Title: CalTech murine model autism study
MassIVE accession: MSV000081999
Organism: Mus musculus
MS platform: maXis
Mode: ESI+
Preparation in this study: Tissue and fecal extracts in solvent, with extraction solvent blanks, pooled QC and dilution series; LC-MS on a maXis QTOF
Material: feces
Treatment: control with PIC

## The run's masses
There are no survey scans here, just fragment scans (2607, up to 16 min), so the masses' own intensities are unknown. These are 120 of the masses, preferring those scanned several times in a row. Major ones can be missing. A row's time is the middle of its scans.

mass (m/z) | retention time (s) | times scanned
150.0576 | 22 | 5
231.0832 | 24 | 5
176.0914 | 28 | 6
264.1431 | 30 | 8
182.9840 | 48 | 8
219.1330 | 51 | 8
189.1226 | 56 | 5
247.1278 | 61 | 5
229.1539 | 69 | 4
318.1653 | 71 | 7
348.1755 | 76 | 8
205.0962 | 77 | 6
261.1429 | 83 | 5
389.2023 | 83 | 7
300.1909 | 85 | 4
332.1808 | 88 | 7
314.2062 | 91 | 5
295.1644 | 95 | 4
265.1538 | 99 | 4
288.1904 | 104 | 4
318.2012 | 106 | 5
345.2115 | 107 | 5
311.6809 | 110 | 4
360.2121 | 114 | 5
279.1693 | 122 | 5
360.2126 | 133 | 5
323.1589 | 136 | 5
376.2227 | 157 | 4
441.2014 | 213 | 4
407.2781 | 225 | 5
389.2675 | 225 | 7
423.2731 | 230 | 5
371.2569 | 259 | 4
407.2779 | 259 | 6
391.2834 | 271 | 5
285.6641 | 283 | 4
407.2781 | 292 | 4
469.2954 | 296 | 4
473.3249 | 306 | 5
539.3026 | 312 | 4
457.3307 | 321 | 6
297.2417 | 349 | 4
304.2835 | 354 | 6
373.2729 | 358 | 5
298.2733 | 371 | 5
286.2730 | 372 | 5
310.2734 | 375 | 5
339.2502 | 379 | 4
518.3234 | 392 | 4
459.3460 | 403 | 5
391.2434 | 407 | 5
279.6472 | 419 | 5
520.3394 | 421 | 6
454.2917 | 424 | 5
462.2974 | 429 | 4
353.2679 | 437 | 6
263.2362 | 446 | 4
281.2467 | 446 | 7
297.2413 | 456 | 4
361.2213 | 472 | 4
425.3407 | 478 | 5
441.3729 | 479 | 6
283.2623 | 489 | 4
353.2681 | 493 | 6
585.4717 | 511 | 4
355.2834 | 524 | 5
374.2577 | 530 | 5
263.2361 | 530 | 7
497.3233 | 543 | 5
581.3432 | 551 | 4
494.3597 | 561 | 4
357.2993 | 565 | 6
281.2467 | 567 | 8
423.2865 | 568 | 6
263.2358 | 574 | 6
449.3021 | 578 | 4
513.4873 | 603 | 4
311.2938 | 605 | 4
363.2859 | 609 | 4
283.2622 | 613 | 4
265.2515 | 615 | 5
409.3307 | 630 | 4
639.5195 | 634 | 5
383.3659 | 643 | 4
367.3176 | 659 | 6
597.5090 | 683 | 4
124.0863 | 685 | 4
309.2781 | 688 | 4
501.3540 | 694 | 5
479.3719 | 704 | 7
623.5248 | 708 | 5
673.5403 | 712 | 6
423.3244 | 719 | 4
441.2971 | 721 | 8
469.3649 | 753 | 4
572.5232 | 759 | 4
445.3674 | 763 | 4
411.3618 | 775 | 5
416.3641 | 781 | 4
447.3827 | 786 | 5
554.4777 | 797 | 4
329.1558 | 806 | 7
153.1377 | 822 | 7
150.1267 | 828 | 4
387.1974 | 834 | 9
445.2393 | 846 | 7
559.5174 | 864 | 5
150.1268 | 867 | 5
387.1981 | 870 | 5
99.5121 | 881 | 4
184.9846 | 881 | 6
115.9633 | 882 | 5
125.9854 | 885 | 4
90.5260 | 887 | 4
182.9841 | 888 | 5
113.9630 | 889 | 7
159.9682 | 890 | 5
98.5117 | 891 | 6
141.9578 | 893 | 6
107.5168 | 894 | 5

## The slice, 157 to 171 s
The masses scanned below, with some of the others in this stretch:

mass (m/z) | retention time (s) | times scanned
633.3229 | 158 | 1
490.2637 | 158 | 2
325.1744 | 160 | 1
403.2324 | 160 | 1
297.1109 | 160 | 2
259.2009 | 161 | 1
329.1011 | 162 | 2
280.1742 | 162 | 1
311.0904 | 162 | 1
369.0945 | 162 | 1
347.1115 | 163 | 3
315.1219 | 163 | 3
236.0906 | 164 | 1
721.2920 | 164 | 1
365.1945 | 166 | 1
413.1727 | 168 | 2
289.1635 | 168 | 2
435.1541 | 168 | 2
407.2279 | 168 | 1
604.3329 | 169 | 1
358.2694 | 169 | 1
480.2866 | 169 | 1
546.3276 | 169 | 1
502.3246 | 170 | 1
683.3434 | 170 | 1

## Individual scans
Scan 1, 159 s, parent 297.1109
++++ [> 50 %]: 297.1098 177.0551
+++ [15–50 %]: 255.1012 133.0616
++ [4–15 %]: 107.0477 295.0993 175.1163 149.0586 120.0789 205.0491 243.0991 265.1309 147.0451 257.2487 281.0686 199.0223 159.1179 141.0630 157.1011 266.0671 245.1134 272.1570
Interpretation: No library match. Formula: undetermined. Losses from the precursor: C2H2O to 255.1012. Fragments with one fitting formula: 157.1011 C12H13+.

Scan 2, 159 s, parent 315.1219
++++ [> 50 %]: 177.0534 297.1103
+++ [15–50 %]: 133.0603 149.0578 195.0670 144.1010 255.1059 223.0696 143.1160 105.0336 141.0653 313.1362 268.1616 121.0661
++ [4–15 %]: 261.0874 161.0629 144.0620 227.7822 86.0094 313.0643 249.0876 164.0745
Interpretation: Ion formula C18H19O5+; adduct and structure open. Some main peaks are unassigned, so the spectrum may be mixed.

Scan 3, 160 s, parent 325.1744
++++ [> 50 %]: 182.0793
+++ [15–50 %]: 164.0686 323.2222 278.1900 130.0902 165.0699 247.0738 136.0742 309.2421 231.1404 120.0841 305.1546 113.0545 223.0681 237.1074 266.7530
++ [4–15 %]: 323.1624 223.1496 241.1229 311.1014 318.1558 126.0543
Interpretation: Best ion formula, uncertain: C16H25N2O5+. A better scan would help confirm this.

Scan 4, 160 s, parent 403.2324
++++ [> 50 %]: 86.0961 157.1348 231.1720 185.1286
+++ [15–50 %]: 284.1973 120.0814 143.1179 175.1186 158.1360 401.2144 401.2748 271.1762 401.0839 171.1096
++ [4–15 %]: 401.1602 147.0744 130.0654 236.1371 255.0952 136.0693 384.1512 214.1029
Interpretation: Best ion formula, uncertain: C21H31N4O4+.

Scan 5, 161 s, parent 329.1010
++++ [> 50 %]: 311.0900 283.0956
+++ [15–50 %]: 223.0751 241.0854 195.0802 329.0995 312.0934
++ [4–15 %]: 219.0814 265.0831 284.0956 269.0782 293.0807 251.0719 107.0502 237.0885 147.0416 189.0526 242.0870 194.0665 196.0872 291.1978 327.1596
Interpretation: C18H17O6+; most likely C18H16O6 as [M+H]+. No structure assigned.
Peak assignments:
329.0995 C18H17O6+ precursor
311.0900 C18H15O5+
293.0807 C18H13O4+
283.0956 C17H15O4+
269.0782 C16H13O4+
241.0854 C15H13O3+
223.0751 C15H11O2+
195.0802 C14H11O+

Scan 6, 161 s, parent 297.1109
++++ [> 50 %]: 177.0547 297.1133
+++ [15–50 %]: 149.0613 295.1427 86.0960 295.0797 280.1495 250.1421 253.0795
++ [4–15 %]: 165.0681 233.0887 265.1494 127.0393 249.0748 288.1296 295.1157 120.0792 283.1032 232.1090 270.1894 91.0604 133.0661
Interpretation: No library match. Formula: undetermined. Losses from the precursor: C5H8O4 to 165.0681. Fragments with one fitting formula: 86.0960 C5H12N+.

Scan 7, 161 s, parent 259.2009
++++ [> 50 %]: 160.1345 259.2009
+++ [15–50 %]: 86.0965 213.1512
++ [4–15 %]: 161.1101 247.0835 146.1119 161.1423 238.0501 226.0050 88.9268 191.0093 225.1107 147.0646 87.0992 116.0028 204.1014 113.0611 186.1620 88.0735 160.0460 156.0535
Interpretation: Ion formula C13H27N2O3+; adduct and structure open. A better scan would help confirm this.

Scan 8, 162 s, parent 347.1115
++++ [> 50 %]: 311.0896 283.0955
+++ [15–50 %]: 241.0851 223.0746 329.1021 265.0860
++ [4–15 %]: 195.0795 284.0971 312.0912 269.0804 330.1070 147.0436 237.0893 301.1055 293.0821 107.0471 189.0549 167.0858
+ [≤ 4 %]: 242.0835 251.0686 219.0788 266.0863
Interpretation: C18H19O7+; most likely C18H18O7 as [M+H]+. No structure assigned.
Peak assignments:
311.0896 C18H15O5+
301.1055 C17H17O5+
283.0955 C17H15O4+
269.0804 C16H13O4+
241.0851 C15H13O3+
237.0893 C16H13O2+
223.0746 C15H11O2+
195.0795 C14H11O+
147.0436 C9H7O2+

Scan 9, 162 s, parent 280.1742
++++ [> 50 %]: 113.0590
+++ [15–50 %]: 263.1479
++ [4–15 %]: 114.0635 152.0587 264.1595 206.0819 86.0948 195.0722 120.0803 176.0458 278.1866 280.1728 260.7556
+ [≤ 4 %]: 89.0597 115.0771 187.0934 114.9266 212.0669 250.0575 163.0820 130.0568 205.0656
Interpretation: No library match. Tentative formulas, best first: C12H26NO6+ 0.74. Assuming C12H26NO6+: fragment formulas: 263.1479 C12H23O6+, 113.0590 C6H9O2+. Losses from the precursor: NH3 to 263.1479.

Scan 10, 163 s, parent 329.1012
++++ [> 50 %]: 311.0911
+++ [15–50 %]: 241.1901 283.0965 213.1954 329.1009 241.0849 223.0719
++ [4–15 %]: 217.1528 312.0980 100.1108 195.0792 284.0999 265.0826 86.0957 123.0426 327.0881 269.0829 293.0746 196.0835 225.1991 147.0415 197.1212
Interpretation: Elutes with scan 8, and the two masses fit one molecule, C18H18O7, as [M+H]+ there and [M+H-H2O]+ here. That would make the ion C18H17O6+.

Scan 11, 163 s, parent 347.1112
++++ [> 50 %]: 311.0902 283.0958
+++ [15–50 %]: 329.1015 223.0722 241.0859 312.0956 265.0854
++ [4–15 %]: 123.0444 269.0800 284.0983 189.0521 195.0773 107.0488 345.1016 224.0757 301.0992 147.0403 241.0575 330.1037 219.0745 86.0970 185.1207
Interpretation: C18H19O7+; most likely C18H18O7 as [M+H]+. No structure assigned.
Peak assignments:
329.1015 C18H17O6+
311.0902 C18H15O5+
283.0958 C17H15O4+
269.0800 C16H13O4+
265.0854 C17H13O3+
241.0859 C15H13O3+
107.0488 C7H7O+

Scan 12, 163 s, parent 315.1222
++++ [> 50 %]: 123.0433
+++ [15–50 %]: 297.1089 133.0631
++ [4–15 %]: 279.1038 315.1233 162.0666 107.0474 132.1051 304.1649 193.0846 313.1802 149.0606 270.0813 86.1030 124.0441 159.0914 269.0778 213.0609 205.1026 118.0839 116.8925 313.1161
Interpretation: C18H19O5+; most likely C18H18O5 as [M+H]+. No structure assigned.
Possible structures for C18H18O5 [M+H]+ (probability):
6-Hydroxyenterolactone, O=C1OCC(Cc2cccc(O)c2)C1Cc1cc(O)ccc1O, p=0.38
5-Hydroxyenterolactone, O=C1OCC(Cc2cccc(O)c2)C1Cc1cc(O)cc(O)c1, p=0.10
2'-Hydroxyenterolactone, O=C1OCC(Cc2cccc(O)c2O)C1Cc1cccc(O)c1, p=0.08
2-Hydroxyenterolactone, O=C1OCC(Cc2cccc(O)c2)C1Cc1cccc(O)c1O, p=0.07
6'-Hydroxyenterolactone, O=C1OCC(Cc2cc(O)ccc2O)C1Cc1cccc(O)c1, p=0.07
something else, p=0.30
Peak assignments:
315.1233 C18H19O5+ precursor
193.0846 C11H13O3+
162.0666 C10H10O2+•
123.0433 C7H7O2+

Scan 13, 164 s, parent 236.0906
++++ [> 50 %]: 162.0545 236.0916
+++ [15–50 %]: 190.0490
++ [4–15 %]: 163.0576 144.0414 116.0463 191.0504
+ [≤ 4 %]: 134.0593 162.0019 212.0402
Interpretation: C12H14NO4+; most likely C12H13NO4 as [M+H]+. No structure assigned.
Possible structures for C12H13NO4 [M+H]+ (probability):
CCOC(=O)CC1C(=O)Nc2ccc(O)cc21 (in silico), p=0.11
something else, p=0.89
Peak assignments:
236.0916 C12H14NO4+ precursor
190.0490 C10H8NO3+
162.0545 C9H8NO2+

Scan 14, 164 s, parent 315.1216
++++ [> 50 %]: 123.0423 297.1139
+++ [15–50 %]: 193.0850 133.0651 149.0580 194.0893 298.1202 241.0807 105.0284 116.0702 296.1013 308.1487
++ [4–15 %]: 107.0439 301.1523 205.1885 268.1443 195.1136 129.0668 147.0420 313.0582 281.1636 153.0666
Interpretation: C18H19O5+; most likely C18H18O5 as [M+H]+. No structure assigned. Some main peaks are unassigned, so the spectrum may be mixed.

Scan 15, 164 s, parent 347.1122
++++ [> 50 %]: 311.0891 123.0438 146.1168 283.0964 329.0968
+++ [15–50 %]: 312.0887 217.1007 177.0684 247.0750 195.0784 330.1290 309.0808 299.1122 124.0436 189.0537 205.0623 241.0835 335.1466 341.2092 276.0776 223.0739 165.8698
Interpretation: Best ion formula, uncertain: C18H19O7+. Some main peaks are unassigned, so the spectrum may be mixed.

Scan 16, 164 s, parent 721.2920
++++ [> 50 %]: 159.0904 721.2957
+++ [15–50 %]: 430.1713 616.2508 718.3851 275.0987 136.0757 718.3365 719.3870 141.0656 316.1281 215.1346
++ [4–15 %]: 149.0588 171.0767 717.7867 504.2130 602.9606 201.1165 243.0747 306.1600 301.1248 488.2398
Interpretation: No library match. Formula: undetermined. Fragments with one fitting formula: 159.0904 C10H11N2+, 136.0757 C8H10NO+.

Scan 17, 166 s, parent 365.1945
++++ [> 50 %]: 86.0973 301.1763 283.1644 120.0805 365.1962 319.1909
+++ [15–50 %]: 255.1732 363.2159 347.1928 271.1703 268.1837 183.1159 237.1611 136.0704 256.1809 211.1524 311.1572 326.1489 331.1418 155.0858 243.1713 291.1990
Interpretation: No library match. Formula: undetermined. Fragments with one fitting formula: 120.0805 C8H10N+.

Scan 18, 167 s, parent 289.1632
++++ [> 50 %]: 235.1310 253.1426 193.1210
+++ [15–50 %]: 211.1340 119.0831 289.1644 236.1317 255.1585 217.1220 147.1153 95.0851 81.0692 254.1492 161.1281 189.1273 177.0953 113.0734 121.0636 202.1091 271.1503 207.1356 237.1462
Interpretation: Best ion formula, uncertain: C14H25O6+.

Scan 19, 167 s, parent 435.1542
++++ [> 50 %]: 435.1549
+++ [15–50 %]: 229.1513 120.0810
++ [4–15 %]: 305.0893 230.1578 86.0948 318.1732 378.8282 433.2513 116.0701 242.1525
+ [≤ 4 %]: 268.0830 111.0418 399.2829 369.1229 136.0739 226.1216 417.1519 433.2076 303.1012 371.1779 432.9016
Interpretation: C19H28N2NaO6S+; most likely C19H28N2O6S as [M+Na]+. No structure assigned. Another ion of the same compound would help confirm this.
Peak assignments:
435.1549 C19H28N2NaO6S+ precursor
303.1012 C15H20NaO3S+
268.0830 C9H18NO6S+
229.1513 C9H22N2NaO3+
120.0810 C8H10N+
116.0701 C5H10NO2+
111.0418 C4H8NaO2+

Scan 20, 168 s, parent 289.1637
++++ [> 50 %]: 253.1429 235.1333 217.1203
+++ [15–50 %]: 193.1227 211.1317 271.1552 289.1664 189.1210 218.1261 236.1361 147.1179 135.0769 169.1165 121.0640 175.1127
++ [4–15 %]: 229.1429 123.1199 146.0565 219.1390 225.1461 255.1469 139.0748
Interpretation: C14H25O6+; most likely C14H24O6 as [M+H]+. No structure assigned.

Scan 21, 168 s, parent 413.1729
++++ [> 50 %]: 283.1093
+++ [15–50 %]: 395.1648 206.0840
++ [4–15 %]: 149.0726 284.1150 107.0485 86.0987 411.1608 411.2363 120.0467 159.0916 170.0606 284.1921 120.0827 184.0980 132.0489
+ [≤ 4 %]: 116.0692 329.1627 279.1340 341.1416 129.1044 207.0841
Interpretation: Appears at about the same time as scan 19, and the two masses fit one molecule, C19H28N2O6S, as [M+Na]+ there and [M+H]+ here. The ion is then C19H29N2O6S+.
Possible structures for C19H28N2O6S [M+H]+ (probability):
CC(C)(CO)C(O)C(=O)NCCC(=O)NCCSC(=O)Cc1ccc(O)cc1 (in silico), p=0.19
something else, p=0.81
Peak assignments:
283.1093 C13H19N2O3S+
206.0840 C8H16NO3S+
159.0916 C10H11N2+
149.0726 C5H13N2OS+
120.0827 C5H14NS+
120.0467 C4H10NOS+
107.0485 C7H7O+

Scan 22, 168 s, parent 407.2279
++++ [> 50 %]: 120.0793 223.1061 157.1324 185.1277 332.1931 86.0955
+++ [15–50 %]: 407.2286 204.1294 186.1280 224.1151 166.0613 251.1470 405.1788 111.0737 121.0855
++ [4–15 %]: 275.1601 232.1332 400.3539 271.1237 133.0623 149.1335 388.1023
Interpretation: C20H31N4O5+; most likely C20H30N4O5 as [M+H]+. No structure assigned. Class: Polypeptides.
Possible structures for C20H30N4O5 [M+H]+ (probability):
CC(C)CC(NC(=O)C(C)N)C(=O)NC(Cc1ccccc1)C(=O)NCC(=O)O (in silico), p=0.15
CCC(C)C(NC(=O)C(C)N)C(=O)NC(Cc1ccccc1)C(=O)NCC(=O)O (in silico), p=0.05
something else, p=0.80
Peak assignments:
407.2286 C20H31N4O5+ precursor
275.1601 C12H23N2O5+
224.1151 C11H16N2O3+•
223.1061 C11H15N2O3+
185.1277 C9H17N2O2+
166.0613 C9H10O3+•
157.1324 C8H17N2O+
133.0623 C7H7N3+•
120.0793 C8H10N+
86.0955 C5H12N+

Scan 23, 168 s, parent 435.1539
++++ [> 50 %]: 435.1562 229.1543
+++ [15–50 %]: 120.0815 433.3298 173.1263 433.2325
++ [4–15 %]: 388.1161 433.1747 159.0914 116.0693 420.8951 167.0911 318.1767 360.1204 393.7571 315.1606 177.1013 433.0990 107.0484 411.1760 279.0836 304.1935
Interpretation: Ion formula C19H28N2NaO6S+; adduct and structure open. Another ion of the same compound would help confirm this.

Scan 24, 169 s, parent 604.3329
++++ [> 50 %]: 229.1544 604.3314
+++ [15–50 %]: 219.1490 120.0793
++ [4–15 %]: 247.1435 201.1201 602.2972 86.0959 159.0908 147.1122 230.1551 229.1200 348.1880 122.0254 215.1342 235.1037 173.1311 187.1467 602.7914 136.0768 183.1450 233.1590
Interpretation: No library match. Formula: undetermined. Fragments with one fitting formula: 173.1311 C13H17+, 159.0908 C10H11N2+, 147.1122 C6H15N2O2+, 86.0959 C5H12N+.

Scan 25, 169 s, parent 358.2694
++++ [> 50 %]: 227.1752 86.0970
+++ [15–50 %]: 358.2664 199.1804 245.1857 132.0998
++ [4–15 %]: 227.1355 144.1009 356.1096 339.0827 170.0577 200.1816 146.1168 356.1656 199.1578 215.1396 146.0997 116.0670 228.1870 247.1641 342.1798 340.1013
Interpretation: Best ion formula, uncertain: C18H36N3O4+. A better scan would help confirm this.
Possible structures for C18H35N3O4 [M+H]+ (probability):
Leu-leu-leu, CC(C)CC(N)C(=O)NC(CC(C)C)C(=O)NC(CC(C)C)C(=O)O, p=0.15
Ile-Ile-Ile, CCC(C)C(N)C(=O)NC(C(=O)NC(C(=O)O)C(C)CC)C(C)CC, p=0.07
Leu-Ile-Ile, CCC(C)C(NC(=O)C(NC(=O)C(N)CC(C)C)C(C)CC)C(=O)O, p=0.05
Leu-Leu-Ile, CCC(C)C(NC(=O)C(CC(C)C)NC(=O)C(N)CC(C)C)C(=O)O, p=0.04
Leu-Ile-Leu, CCC(C)C(NC(=O)C(N)CC(C)C)C(=O)NC(CC(C)C)C(=O)O, p=0.04
something else, p=0.65
Peak assignments:
358.2664 C18H36N3O4+ precursor
247.1641 C11H23N2O4+
245.1857 C12H25N2O3+
227.1752 C12H23N2O2+
199.1804 C11H23N2O+
146.1168 C7H16NO2+
144.1009 C7H14NO2+

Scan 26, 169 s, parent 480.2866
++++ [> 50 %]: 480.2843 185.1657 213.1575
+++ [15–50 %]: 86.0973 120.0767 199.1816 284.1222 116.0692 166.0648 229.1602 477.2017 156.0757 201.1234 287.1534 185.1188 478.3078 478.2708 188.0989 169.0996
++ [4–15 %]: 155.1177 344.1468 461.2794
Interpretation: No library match. Formula: undetermined. Fragments with one fitting formula: 169.0996 C13H13+, 156.0757 C6H10N3O2+, 155.1177 C8H15N2O+.

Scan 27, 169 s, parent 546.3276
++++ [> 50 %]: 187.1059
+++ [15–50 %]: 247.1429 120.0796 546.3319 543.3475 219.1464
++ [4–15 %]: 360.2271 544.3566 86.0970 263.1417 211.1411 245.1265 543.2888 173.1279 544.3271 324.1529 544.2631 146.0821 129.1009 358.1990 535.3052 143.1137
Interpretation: Best ion formula, uncertain: C28H44N5O6+.
Peak assignments:
546.3319 C28H44N5O6+ precursor
360.2271 C20H30N3O3+
358.1990 C21H28NO4+
324.1529 C15H22N3O5+
263.1417 C19H19O+
247.1429 C14H19N2O2+
245.1265 C14H17N2O2+
187.1059 C8H15N2O3+
173.1279 C8H17N2O2+
129.1009 C6H13N2O+
120.0796 C8H10N+
86.0970 C5H12N+

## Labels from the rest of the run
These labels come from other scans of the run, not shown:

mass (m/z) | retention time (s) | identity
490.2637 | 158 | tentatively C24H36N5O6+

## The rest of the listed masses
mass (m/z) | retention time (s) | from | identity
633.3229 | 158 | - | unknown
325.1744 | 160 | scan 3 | tentatively C16H25N2O5+
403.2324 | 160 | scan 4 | tentatively C21H31N4O4+
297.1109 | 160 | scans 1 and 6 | unknown
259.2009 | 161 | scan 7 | probably C13H27N2O3+
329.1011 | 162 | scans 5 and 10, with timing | probably [M+H-H2O]+ of the molecule that gives 347.1115 (C18H18O7)
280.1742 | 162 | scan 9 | unknown
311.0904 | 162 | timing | probably [M+H-2H2O]+ of the molecule that gives 347.1115 (C18H18O7)
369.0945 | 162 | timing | probably [M+Na]+ of the molecule that gives 347.1115 (C18H18O7)
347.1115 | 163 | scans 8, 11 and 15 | probably C18H18O7 [M+H]+
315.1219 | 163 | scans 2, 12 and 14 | probably C18H18O5 [M+H]+
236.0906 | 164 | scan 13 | probably C12H13NO4 [M+H]+
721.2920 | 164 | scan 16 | unknown
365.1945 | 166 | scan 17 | unknown
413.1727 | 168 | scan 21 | probably C19H28N2O6S [M+H]+
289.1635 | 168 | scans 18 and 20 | probably C14H24O6 [M+H]+
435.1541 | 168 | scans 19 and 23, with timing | probably [M+Na]+ of the molecule that gives 413.1727 (C19H28N2O6S)
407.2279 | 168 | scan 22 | probably C20H30N4O5 [M+H]+
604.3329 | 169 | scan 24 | unknown
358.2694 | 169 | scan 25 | tentatively C18H36N3O4+
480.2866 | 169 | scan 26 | unknown
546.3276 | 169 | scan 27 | tentatively C28H44N5O6+
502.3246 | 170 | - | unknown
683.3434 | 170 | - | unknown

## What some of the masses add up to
- At 163 s, 4 masses probably come from one molecule, C18H18O7: 347.1115 [M+H]+, 369.0945 [M+Na]+, 329.1011 [M+H-H2O]+ and 311.0904 [M+H-2H2O]+.
- At 168 s, 2 masses probably come from one molecule, C19H28N2O6S: 413.1727 [M+H]+ and 435.1541 [M+Na]+.